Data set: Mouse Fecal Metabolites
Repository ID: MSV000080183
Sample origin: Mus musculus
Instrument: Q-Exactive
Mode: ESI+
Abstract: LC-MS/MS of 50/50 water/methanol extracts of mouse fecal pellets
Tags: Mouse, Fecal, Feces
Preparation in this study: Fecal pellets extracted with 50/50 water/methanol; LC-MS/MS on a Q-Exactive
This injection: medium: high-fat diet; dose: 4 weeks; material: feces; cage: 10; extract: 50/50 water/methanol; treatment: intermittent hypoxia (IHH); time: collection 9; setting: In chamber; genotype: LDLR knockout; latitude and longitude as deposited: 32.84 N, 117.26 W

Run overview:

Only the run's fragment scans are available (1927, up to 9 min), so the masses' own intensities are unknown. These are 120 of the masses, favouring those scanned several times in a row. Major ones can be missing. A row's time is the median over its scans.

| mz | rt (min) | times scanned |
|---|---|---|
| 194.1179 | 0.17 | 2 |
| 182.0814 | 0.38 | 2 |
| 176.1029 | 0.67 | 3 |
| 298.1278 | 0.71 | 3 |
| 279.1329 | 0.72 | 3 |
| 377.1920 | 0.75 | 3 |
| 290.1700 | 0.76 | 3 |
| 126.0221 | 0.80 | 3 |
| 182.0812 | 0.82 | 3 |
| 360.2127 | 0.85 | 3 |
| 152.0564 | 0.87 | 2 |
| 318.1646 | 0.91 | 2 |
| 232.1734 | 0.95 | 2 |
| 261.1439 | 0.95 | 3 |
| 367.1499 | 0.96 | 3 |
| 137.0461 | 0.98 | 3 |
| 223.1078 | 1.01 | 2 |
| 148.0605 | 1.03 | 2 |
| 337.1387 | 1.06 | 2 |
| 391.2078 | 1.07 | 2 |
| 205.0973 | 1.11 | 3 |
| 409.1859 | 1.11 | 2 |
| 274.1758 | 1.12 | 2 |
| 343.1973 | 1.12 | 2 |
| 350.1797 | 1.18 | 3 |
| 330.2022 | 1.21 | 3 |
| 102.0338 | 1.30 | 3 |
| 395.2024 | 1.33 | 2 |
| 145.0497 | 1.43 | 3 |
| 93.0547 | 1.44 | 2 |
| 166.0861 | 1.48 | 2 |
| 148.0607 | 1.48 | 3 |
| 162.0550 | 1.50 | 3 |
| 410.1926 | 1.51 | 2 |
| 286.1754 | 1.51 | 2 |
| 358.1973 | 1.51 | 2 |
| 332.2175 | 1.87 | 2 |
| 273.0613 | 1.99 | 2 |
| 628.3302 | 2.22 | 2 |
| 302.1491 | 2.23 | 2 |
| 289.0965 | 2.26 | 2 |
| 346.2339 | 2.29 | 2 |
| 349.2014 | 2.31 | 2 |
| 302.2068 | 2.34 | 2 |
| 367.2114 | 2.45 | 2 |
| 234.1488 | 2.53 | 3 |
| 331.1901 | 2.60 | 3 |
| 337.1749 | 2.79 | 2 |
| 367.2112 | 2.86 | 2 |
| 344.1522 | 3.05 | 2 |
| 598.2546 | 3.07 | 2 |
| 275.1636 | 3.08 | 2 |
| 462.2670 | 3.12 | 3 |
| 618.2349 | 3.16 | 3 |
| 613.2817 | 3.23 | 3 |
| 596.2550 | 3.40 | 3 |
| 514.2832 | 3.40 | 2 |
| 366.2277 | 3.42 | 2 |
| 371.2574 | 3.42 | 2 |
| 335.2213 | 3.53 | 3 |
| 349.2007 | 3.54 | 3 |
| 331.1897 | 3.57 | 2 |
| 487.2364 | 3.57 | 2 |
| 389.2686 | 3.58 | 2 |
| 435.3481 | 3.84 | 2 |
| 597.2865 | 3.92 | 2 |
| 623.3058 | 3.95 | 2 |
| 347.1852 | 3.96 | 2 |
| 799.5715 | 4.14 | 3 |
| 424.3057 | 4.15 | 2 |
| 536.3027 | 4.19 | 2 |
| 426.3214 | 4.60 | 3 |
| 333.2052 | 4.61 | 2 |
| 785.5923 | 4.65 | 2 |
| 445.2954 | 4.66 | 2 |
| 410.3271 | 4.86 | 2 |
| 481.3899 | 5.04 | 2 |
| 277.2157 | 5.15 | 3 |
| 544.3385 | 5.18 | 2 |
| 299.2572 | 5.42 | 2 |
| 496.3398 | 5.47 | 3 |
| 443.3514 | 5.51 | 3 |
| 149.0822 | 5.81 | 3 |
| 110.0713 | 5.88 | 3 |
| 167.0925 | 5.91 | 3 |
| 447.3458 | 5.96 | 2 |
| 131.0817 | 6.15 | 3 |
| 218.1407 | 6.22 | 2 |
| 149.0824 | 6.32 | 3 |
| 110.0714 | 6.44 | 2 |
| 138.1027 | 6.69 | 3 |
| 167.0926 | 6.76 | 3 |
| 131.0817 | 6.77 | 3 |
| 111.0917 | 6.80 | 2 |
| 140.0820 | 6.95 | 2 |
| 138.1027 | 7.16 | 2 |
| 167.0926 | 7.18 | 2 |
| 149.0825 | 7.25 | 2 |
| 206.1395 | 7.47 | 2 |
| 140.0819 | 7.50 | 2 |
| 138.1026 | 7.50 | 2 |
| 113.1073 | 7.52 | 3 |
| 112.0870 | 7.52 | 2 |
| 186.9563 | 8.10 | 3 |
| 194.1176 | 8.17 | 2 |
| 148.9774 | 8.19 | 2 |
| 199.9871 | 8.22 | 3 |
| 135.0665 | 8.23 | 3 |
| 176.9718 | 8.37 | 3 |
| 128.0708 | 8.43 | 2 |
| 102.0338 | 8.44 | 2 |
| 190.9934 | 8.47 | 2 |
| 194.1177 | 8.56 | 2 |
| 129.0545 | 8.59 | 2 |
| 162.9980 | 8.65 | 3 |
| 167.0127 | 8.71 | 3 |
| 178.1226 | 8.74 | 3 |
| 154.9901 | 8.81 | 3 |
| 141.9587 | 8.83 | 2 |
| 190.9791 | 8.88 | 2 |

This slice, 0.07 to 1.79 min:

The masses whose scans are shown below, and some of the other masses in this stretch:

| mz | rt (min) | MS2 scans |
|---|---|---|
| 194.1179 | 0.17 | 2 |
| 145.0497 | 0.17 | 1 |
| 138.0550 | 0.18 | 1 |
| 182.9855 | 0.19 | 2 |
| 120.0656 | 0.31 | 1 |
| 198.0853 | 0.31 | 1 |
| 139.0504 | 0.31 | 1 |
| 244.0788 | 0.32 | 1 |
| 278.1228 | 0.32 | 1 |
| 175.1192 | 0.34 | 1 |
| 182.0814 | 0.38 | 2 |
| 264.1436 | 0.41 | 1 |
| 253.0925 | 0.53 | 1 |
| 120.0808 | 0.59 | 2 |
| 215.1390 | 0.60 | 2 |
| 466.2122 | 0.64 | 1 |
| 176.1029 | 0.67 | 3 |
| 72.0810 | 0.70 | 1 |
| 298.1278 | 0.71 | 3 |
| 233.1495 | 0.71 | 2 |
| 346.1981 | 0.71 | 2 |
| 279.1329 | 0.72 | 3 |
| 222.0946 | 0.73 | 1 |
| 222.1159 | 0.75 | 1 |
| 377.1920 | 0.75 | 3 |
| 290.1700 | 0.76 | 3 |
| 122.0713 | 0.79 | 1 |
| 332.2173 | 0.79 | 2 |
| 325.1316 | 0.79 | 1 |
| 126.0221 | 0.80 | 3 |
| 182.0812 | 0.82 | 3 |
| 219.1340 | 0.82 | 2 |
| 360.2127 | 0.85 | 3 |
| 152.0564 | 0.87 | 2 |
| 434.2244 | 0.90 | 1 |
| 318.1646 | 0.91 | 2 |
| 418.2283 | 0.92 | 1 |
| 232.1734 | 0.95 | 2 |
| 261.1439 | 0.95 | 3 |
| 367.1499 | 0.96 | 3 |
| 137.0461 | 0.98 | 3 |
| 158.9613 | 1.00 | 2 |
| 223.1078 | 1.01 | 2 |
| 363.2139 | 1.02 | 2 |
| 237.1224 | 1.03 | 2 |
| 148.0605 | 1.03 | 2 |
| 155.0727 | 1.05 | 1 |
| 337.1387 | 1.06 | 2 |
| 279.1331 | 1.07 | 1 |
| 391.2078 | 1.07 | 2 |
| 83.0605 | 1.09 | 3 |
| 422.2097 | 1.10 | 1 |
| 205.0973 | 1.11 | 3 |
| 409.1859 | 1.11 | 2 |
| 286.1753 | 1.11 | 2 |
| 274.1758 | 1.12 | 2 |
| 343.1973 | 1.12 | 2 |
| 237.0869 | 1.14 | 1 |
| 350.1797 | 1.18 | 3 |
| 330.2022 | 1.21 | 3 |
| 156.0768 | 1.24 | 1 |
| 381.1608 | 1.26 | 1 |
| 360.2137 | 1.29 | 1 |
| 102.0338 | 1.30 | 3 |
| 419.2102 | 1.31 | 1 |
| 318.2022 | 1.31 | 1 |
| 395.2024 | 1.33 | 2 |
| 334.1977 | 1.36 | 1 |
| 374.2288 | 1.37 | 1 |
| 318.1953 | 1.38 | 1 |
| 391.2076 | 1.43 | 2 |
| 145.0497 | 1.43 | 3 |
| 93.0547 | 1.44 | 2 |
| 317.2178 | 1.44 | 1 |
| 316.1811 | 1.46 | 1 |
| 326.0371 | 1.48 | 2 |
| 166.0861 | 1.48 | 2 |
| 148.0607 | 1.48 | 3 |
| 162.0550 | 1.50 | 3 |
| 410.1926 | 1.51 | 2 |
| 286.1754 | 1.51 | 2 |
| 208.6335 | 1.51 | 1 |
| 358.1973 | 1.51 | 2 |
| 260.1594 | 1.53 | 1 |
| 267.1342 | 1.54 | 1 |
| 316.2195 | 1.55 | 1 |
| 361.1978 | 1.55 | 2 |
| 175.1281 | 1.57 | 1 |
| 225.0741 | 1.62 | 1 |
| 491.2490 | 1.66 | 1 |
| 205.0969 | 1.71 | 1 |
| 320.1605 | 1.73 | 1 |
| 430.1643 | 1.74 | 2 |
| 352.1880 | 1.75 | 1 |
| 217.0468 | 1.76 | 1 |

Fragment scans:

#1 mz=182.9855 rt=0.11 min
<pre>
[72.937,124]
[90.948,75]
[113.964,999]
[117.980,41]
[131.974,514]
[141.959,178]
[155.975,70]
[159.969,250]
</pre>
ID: Reads as inorganic or metal-containing ion.

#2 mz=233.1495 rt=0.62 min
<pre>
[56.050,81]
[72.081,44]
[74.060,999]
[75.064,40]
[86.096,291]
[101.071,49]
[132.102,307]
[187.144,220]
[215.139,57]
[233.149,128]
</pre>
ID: Losses from the precursor: CH2O2 to 187.144. C10H21N2O4+; most likely C10H20N2O4 as [M+H]+. No structure assigned. Class: Carboxylic acids and derivatives.

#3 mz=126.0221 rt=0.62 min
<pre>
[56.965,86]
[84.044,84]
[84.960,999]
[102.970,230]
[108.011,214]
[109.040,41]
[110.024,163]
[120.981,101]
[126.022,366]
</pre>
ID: Losses from the precursor: H2O to 108.011. C2H7NO3S, seen as [M+H]+; assigned to Taurine, NCCS(=O)(=O)O. Much of the strong signal is not assigned to this ion.

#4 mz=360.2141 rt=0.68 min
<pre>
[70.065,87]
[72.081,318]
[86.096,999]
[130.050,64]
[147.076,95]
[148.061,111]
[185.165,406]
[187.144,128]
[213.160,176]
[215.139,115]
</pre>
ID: Tentatively Leu-Val-Glu, CC(C)CC(N)C(=O)NC(C(=O)NC(CCC(=O)O)C(=O)O)C(C)C or a related isomer (C16H29N3O6, [M+H]+). Class: Polypeptides.
Candidates for C16H29N3O6 [M+H]+, with the chance of each:
- Leu-Val-Glu, CC(C)CC(N)C(=O)NC(C(=O)NC(CCC(=O)O)C(=O)O)C(C)C: 0.08
- Val-Leu-Glu, CC(C)CC(NC(=O)C(N)C(C)C)C(=O)NC(CCC(=O)O)C(=O)O: 0.06
- not listed: 0.86

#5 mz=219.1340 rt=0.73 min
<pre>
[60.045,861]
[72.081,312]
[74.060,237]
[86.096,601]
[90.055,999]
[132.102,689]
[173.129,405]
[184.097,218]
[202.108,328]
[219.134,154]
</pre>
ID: Losses from the precursor: NH3 to 202.108, H2O + NH3 to 184.097, CH2O2 to 173.129. Tentatively Serylleucine, CC(C)CC(NC(=O)C(N)CO)C(=O)O or a related isomer (C9H18N2O4, [M+H]+). Class: Carboxylic acids and derivatives.
Candidates for C9H18N2O4 [M+H]+, with the chance of each:
- Serylleucine, CC(C)CC(NC(=O)C(N)CO)C(=O)O: 0.20
- Ser-Ile, CCC(C)C(NC(=O)C(N)CO)C(=O)O: 0.19
- not listed: 0.61

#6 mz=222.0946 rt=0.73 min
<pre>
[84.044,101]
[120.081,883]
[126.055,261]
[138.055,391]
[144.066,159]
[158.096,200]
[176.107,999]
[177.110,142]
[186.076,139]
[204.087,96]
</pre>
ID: Small ions: 158.096 C11H12N+, 120.081 C8H10N+, 84.044 C4H6NO+.

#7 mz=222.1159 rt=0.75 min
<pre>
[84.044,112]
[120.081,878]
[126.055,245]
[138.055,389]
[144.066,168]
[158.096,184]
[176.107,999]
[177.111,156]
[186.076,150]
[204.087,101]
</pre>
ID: Unknown.

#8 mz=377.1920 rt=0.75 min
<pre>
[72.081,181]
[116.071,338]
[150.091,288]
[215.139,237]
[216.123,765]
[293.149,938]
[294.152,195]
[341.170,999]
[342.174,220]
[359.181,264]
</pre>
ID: Losses from the precursor: H2O to 359.181, 2 H2O to 341.170, C6H10O5 to 215.139. C16H29N2O8+; most likely C16H28N2O8 as [M+H]+. No structure assigned. Class: Carboxylic acids and derivatives.
Candidates for C16H28N2O8 [M+H]+, with the chance of each:
- CC(C)C(NCC(=O)C(O)C(O)C(O)CO)C(=O)N1CCCC1C(=O)O (in silico): 0.09
- CC(C)C(NCC1(O)OC(CO)C(O)C1O)C(=O)N1CCCC1C(=O)O (in silico): 0.05
- not listed: 0.86

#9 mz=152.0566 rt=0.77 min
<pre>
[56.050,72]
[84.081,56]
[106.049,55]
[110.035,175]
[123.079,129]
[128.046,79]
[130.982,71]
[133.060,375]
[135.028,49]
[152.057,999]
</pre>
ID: The ion is C5H6N5O+.

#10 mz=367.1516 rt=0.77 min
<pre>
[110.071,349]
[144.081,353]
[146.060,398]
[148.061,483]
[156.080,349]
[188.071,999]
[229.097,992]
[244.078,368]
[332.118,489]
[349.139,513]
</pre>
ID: C17H23N2O7+; most likely C17H22N2O7 as [M+H]+. No structure assigned. A better scan would help confirm this.

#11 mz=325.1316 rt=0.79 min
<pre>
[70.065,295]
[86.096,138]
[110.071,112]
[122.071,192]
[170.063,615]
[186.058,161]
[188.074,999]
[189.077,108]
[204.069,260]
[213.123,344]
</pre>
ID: Small ions: 86.096 C5H12N+, 70.065 C4H8N+.

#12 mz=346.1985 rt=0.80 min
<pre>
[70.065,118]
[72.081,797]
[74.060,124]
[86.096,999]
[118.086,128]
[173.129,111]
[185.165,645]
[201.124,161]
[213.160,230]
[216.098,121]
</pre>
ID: C15H28N3O6+; most likely C15H27N3O6 as [M+H]+. No structure assigned. Class: Polypeptides.
Candidates for C15H27N3O6 [M+H]+, with the chance of each:
- Val-Leu-Asp, CC(C)CC(NC(=O)C(N)C(C)C)C(=O)NC(CC(=O)O)C(=O)O: 0.11
- Val-Ile-Asp, CCC(C)C(NC(=O)C(N)C(C)C)C(=O)NC(CC(=O)O)C(=O)O: 0.05
- Leu-Val-Asp, CC(C)CC(N)C(=O)NC(C(=O)NC(CC(=O)O)C(=O)O)C(C)C: 0.03
- not listed: 0.81

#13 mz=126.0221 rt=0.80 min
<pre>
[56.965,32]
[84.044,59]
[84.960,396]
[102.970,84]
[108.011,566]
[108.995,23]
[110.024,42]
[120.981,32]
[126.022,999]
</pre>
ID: Losses from the precursor: H2O to 108.011. [M+H]+ of C2H7NO3S, probably Taurine, NCCS(=O)(=O)O. Class: Organic sulfonic acids and derivatives.
Candidates for C2H7NO3S [M+H]+, with the chance of each:
- Taurine, NCCS(=O)(=O)O: 0.89
- not listed: 0.11

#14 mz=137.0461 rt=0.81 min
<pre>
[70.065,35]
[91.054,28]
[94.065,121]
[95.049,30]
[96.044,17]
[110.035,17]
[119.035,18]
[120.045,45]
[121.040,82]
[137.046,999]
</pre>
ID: Losses from the precursor: H2O to 119.035, HCN to 110.035. C5H5N4O+; most likely C5H4N4O as [M+H]+. No structure assigned.

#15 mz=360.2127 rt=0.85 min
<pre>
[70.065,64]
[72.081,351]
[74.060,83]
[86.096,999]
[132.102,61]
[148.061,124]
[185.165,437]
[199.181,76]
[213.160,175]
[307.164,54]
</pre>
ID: Tentatively Leu-Val-Glu, CC(C)CC(N)C(=O)NC(C(=O)NC(CCC(=O)O)C(=O)O)C(C)C or a related isomer (C16H29N3O6, [M+H]+). Class: Polypeptides.
Candidates for C16H29N3O6 [M+H]+, with the chance of each:
- Leu-Val-Glu, CC(C)CC(N)C(=O)NC(C(=O)NC(CCC(=O)O)C(=O)O)C(C)C: 0.08
- Val-Leu-Glu, CC(C)CC(NC(=O)C(N)C(C)C)C(=O)NC(CCC(=O)O)C(=O)O: 0.06
- not listed: 0.86

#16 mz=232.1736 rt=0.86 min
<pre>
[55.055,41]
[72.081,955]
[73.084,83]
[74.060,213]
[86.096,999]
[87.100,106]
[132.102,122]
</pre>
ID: C11H23N2O3+; most likely C11H22N2O3 as [M+H]+. No structure assigned. Class: Carboxylic acids and derivatives. The selected precursor is its M+1 isotope peak.

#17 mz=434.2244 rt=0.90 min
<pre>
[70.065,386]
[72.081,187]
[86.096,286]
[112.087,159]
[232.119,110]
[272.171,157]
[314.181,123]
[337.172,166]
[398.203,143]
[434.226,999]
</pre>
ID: Losses from the precursor: 2 H2O to 398.203, C6H10O5 to 272.171. C17H32N5O8+; most likely C17H31N5O8 as [M+H]+. No structure assigned. Class: Carboxylic acids and derivatives.
Candidates for C17H31N5O8 [M+H]+, with the chance of each:
- N=C(N)NCCCC(NCC(=O)C(O)C(O)C(O)CO)C(=O)N1CCCC1C(=O)O (in silico): 0.15
- not listed: 0.85

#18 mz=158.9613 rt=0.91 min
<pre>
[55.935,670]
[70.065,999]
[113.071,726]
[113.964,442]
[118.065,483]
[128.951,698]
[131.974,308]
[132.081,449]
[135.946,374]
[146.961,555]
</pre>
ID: Reads as salt cluster ion.

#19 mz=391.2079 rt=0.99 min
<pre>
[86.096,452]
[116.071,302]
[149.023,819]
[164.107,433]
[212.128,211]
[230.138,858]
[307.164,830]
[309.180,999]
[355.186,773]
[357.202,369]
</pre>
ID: Losses from the precursor: 2 H2O to 355.186. C17H31N2O8+; most likely C17H30N2O8 as [M+H]+. No structure assigned. Class: Carboxylic acids and derivatives.
Candidates for C17H30N2O8 [M+H]+, with the chance of each:
- CC(C)CC(NCC(=O)C(O)C(O)C(O)CO)C(=O)N1CCCC1C(=O)O (in silico): 0.17
- CCC(C)C(NCC(=O)C(O)C(O)C(O)CO)C(=O)N1CCCC1C(=O)O (in silico): 0.03
- not listed: 0.80

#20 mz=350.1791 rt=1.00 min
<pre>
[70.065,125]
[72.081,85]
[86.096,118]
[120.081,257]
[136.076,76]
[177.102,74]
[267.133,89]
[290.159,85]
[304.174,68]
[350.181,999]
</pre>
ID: Losses from the precursor: CH2O2 to 304.174, C2H4O2 to 290.159. Ion formula probably C15H28NO8+. A better scan would help confirm this.

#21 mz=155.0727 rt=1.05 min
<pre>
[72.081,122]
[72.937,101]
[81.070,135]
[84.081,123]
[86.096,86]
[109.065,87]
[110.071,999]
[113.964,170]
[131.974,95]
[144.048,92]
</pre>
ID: No annotation.

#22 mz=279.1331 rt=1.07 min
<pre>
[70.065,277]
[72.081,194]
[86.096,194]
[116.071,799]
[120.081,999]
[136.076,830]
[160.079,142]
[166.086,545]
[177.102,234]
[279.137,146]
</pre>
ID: Likely tyrosyl-proline, NC(Cc1ccc(O)cc1)C(=O)N1CCCC1C(=O)O or a close isomer (C14H18N2O4, [M+H]+). Class: Carboxylic acids and derivatives.

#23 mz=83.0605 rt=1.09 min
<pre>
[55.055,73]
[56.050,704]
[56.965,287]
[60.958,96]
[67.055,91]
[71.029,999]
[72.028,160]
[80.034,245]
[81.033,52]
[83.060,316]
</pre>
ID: Losses from the precursor: HCN to 56.050. Ion formula probably C4H7N2+. The call may need more than this one scan. Much of the strong signal is not assigned to this ion.

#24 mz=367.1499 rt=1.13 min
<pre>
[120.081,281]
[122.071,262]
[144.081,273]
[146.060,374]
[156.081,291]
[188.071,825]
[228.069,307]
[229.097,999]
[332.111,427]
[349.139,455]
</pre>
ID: Losses from the precursor: H2O to 349.139, H2O + NH3 to 332.111. Likely 1-beta-D-Glucopyranosyl-L-tryptophan, NC(Cc1cn(C2OC(CO)C(O)C(O)C2O)c2ccccc12)C(=O)O or a close isomer (C17H22N2O7, [M+H]+).

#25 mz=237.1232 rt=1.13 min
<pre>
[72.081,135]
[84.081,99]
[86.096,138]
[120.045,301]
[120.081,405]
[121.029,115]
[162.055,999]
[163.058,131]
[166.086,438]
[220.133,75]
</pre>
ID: Tentatively 4-acetamido-N-(3-hydroxypropyl)benzamide, CC(=O)Nc1ccc(C(=O)NCCCO)cc1 (C12H16N2O3, [M+H]+).
Candidates for C12H16N2O3 [M+H]+, with the chance of each:
- 4-acetamido-N-(3-hydroxypropyl)benzamide, CC(=O)Nc1ccc(C(=O)NCCCO)cc1: 0.56
- 4-acetamido-N-(2-methoxyethyl)benzamide, COCCNC(=O)c1ccc(NC(C)=O)cc1: 0.05
- not listed: 0.39

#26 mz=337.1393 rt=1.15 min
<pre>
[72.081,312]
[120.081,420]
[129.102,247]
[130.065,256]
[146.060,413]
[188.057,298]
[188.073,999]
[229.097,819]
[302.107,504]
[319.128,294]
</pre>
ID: Losses from the precursor: H2O to 319.128. C16H21N2O6+; most likely C16H20N2O6 as [M+H]+. No structure assigned. A better scan would help confirm this.
Candidates for C16H20N2O6 [M+H]+, with the chance of each:
- NC(Cc1cn(C2OCC(O)C(O)C2O)c2ccccc12)C(=O)O: 0.08
- NC(Cc1c(C2OCC(O)C(O)C2O)[nH]c2ccccc12)C(=O)O: 0.07
- NC(Cc1cn(C2OC(CO)C(O)C2O)c2ccccc12)C(=O)O (in silico): 0.05
- O=C(O)C1Cc2c([nH]c3ccccc23)C(C(O)C(O)C(O)CO)N1: 0.05
- not listed: 0.75

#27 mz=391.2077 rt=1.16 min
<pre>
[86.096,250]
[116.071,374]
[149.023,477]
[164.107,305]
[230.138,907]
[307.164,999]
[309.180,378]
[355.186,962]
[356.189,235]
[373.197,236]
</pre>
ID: Losses from the precursor: H2O to 373.197, 2 H2O to 355.186. C17H31N2O8+; most likely C17H30N2O8 as [M+H]+. No structure assigned. Class: Carboxylic acids and derivatives. A better scan would help confirm this.

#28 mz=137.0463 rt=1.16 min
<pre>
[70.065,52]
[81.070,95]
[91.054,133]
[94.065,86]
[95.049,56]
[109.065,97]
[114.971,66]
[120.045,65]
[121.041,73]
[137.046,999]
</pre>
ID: C5H5N4O+; most likely C5H4N4O as [M+H]+. No structure assigned.

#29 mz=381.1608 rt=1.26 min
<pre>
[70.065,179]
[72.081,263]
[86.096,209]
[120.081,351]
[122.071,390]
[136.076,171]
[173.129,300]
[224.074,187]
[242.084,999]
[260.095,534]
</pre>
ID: Small ions: 120.081 C8H10N+, 86.096 C5H12N+, 72.081 C4H10N+, 70.065 C4H8N+.

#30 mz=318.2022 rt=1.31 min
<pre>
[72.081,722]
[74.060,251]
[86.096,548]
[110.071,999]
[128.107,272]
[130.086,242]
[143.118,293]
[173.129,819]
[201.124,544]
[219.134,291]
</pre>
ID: C14H28N3O5+; most likely C14H27N3O5 as [M+H]+. No structure assigned.
Candidates for C14H27N3O5 [M+H]+, with the chance of each:
- Ser-Ile-Val, CCC(C)C(NC(=O)C(N)CO)C(=O)NC(C(=O)O)C(C)C: 0.23
- Val-Ser-Leu, CC(C)CC(NC(=O)C(CO)NC(=O)C(N)C(C)C)C(=O)O: 0.06
- Ser-Leu-Val, CC(C)CC(NC(=O)C(N)CO)C(=O)NC(C(=O)O)C(C)C: 0.05
- Val-Ser-Ile, CCC(C)C(NC(=O)C(CO)NC(=O)C(N)C(C)C)C(=O)O: 0.04
- not listed: 0.62

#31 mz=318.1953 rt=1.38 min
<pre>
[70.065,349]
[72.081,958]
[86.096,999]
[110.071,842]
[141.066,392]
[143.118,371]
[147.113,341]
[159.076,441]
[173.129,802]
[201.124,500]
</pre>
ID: Small ions: 86.096 C5H12N+, 72.081 C4H10N+, 70.065 C4H8N+.

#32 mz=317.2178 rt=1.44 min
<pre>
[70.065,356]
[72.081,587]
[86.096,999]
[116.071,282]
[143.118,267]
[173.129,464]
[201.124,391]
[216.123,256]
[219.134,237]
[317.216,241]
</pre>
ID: Small ions: 116.071 C5H10NO2+, 86.096 C5H12N+, 72.081 C4H10N+, 70.065 C4H8N+. Formula candidates: C14H29N4O4+, score 0.16. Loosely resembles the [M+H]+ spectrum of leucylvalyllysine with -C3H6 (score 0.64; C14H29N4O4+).

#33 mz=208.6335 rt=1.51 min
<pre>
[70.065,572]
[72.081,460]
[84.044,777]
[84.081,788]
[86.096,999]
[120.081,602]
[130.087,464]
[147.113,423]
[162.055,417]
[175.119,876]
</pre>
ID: Unknown.

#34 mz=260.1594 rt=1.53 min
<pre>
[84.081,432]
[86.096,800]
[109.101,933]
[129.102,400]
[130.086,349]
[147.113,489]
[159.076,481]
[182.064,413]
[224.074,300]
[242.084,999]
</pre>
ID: Ion formula probably C11H22N3O4+.

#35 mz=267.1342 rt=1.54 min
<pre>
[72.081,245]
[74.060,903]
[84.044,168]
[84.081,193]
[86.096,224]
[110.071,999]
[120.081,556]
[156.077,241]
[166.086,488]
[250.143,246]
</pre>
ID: Likely H-Thr-Phe-OH, CC(O)C(N)C(=O)NC(Cc1ccccc1)C(=O)O or a close isomer (C13H18N2O4, [M+H]+). Class: Carboxylic acids and derivatives.

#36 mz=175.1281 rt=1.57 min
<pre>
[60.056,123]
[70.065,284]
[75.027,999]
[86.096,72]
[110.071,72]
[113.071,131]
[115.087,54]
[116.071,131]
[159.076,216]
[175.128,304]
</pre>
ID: Ion formula probably C8H19N2S+.

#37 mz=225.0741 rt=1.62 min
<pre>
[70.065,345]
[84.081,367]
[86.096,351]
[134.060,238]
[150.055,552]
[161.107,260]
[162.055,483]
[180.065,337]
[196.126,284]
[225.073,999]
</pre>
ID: Small ions: 70.065 C4H8N+.

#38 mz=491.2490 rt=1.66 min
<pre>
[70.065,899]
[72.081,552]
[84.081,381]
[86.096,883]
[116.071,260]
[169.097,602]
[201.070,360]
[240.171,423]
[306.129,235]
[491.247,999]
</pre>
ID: Small ions: 116.071 C5H10NO2+, 86.096 C5H12N+, 84.081 C5H10N+, 72.081 C4H10N+, 70.065 C4H8N+.

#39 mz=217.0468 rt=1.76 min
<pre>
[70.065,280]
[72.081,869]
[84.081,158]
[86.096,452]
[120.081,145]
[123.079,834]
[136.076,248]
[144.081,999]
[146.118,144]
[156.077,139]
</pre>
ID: Small ions: 84.081 C5H10N+, 72.081 C4H10N+, 70.065 C4H8N+.

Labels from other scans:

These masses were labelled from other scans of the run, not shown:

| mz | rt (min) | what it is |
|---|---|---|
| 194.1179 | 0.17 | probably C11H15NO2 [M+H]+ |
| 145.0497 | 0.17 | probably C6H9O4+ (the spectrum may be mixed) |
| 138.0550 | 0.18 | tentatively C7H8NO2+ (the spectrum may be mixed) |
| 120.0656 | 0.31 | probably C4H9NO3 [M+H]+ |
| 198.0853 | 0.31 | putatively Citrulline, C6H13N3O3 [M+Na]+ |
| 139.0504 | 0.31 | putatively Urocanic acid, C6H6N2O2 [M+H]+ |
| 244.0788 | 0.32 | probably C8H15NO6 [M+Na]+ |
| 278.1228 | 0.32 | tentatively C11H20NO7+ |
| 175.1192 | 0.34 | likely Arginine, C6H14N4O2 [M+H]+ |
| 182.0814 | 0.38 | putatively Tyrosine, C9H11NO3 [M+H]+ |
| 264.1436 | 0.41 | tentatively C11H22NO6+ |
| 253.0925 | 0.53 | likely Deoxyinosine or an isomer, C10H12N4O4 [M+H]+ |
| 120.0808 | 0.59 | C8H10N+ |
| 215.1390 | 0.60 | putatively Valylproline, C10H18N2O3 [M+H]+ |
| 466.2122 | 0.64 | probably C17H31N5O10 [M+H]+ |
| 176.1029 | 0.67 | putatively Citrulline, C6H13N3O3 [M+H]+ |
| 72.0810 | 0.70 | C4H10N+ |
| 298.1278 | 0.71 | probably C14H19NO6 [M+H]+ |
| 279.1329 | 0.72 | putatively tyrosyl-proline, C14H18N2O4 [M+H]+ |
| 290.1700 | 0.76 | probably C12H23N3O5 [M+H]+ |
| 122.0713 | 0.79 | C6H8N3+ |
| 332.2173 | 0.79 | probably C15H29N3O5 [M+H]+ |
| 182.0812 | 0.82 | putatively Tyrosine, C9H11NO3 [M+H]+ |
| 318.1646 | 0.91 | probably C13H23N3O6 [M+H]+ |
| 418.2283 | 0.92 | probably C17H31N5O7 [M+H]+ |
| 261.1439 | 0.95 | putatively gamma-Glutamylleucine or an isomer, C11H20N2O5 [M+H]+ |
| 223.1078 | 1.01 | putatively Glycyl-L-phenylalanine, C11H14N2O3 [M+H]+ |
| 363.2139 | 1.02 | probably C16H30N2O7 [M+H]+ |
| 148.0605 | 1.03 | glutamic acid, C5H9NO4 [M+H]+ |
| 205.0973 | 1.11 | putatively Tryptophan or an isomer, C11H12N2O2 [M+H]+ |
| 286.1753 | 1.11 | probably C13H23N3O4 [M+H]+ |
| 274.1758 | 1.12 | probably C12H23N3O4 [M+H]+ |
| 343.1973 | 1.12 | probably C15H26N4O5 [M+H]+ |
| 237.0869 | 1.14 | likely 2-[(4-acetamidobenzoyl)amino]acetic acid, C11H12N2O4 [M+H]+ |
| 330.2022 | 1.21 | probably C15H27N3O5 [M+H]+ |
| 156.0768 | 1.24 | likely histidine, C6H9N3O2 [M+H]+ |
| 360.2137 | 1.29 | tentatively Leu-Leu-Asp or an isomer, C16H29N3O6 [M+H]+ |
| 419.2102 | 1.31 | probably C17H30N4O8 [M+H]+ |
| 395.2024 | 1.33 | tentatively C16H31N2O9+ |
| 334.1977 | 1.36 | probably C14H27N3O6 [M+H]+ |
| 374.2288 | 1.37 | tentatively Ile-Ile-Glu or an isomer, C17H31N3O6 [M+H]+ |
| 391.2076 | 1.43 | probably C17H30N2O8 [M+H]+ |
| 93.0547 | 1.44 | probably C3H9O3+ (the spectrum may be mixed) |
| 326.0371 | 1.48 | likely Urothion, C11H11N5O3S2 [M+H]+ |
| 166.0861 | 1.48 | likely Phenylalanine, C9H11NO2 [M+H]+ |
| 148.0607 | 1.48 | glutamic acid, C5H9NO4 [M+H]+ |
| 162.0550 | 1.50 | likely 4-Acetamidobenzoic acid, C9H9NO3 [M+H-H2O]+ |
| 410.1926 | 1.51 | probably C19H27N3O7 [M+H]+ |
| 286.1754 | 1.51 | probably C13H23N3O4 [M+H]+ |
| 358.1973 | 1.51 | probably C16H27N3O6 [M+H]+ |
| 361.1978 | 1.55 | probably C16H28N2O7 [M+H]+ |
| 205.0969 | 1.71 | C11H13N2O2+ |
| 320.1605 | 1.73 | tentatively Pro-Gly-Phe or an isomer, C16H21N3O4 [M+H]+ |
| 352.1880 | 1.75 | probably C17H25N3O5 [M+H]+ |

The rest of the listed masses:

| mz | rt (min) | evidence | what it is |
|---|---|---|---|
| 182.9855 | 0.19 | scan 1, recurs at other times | probably an inorganic or metal-containing ion (perhaps background, or a peak's tail) |
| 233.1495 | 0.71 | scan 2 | probably C10H20N2O4 [M+H]+ |
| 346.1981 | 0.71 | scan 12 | probably C15H27N3O6 [M+H]+ |
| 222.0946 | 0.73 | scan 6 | unlabelled |
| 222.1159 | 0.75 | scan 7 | unlabelled |
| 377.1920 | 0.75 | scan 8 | probably C16H28N2O8 [M+H]+ |
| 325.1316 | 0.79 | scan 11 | unlabelled |
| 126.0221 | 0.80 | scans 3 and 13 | likely Taurine, C2H7NO3S [M+H]+ (the spectrum may be mixed) |
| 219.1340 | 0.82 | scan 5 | tentatively Serylleucine or an isomer, C9H18N2O4 [M+H]+ |
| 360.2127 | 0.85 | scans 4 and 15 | tentatively Leu-Val-Glu or an isomer, C16H29N3O6 [M+H]+ |
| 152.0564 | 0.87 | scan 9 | probably C5H6N5O+ |
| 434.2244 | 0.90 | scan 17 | probably C17H31N5O8 [M+H]+ |
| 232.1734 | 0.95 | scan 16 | perhaps an isotope peak of C11H23N2O3+ |
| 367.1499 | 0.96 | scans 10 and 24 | likely 1-beta-D-Glucopyranosyl-L-tryptophan or an isomer, C17H22N2O7 [M+H]+ |
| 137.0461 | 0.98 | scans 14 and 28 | probably C5H4N4O [M+H]+ |
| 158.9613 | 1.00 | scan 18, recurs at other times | probably a salt cluster ion (perhaps background, or a peak's tail) |
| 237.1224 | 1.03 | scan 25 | tentatively 4-acetamido-N-(3-hydroxypropyl)benzamide, C12H16N2O3 [M+H]+ |
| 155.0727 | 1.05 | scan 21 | unlabelled |
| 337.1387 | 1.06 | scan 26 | probably C16H20N2O6 [M+H]+ |
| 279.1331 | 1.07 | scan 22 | likely tyrosyl-proline or an isomer, C14H18N2O4 [M+H]+ |
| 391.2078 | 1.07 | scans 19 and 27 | probably C17H30N2O8 [M+H]+ |
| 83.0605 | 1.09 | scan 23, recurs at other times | tentatively C4H7N2+ (the spectrum may be mixed) (perhaps background, or a peak's tail) |
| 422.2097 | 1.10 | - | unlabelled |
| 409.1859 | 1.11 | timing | probably [2M+H]+ of the molecule that gives 205.0973 (putatively Tryptophan or an isomer) |
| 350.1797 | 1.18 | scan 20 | tentatively C15H28NO8+ |
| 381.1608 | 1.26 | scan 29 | unlabelled |
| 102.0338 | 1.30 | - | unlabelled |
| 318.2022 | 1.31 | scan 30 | probably C14H27N3O5 [M+H]+ |
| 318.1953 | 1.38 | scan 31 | unlabelled |
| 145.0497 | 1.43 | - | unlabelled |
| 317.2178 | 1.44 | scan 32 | unlabelled |
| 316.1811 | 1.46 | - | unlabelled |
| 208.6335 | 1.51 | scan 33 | unlabelled |
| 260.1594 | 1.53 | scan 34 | tentatively C11H22N3O4+ |
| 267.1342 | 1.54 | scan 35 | likely H-Thr-Phe-OH or an isomer, C13H18N2O4 [M+H]+ |
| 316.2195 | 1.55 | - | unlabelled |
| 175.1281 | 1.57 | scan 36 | tentatively C8H19N2S+ |
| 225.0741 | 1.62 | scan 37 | unlabelled |
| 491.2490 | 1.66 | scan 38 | unlabelled |
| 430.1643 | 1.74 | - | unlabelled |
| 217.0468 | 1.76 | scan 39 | unlabelled |

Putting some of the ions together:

- At 1.11 min, 2 masses probably come from one molecule, putatively Tryptophan or an isomer (C11H12N2O2): 205.0973 [M+H]+ and 409.1859 [2M+H]+.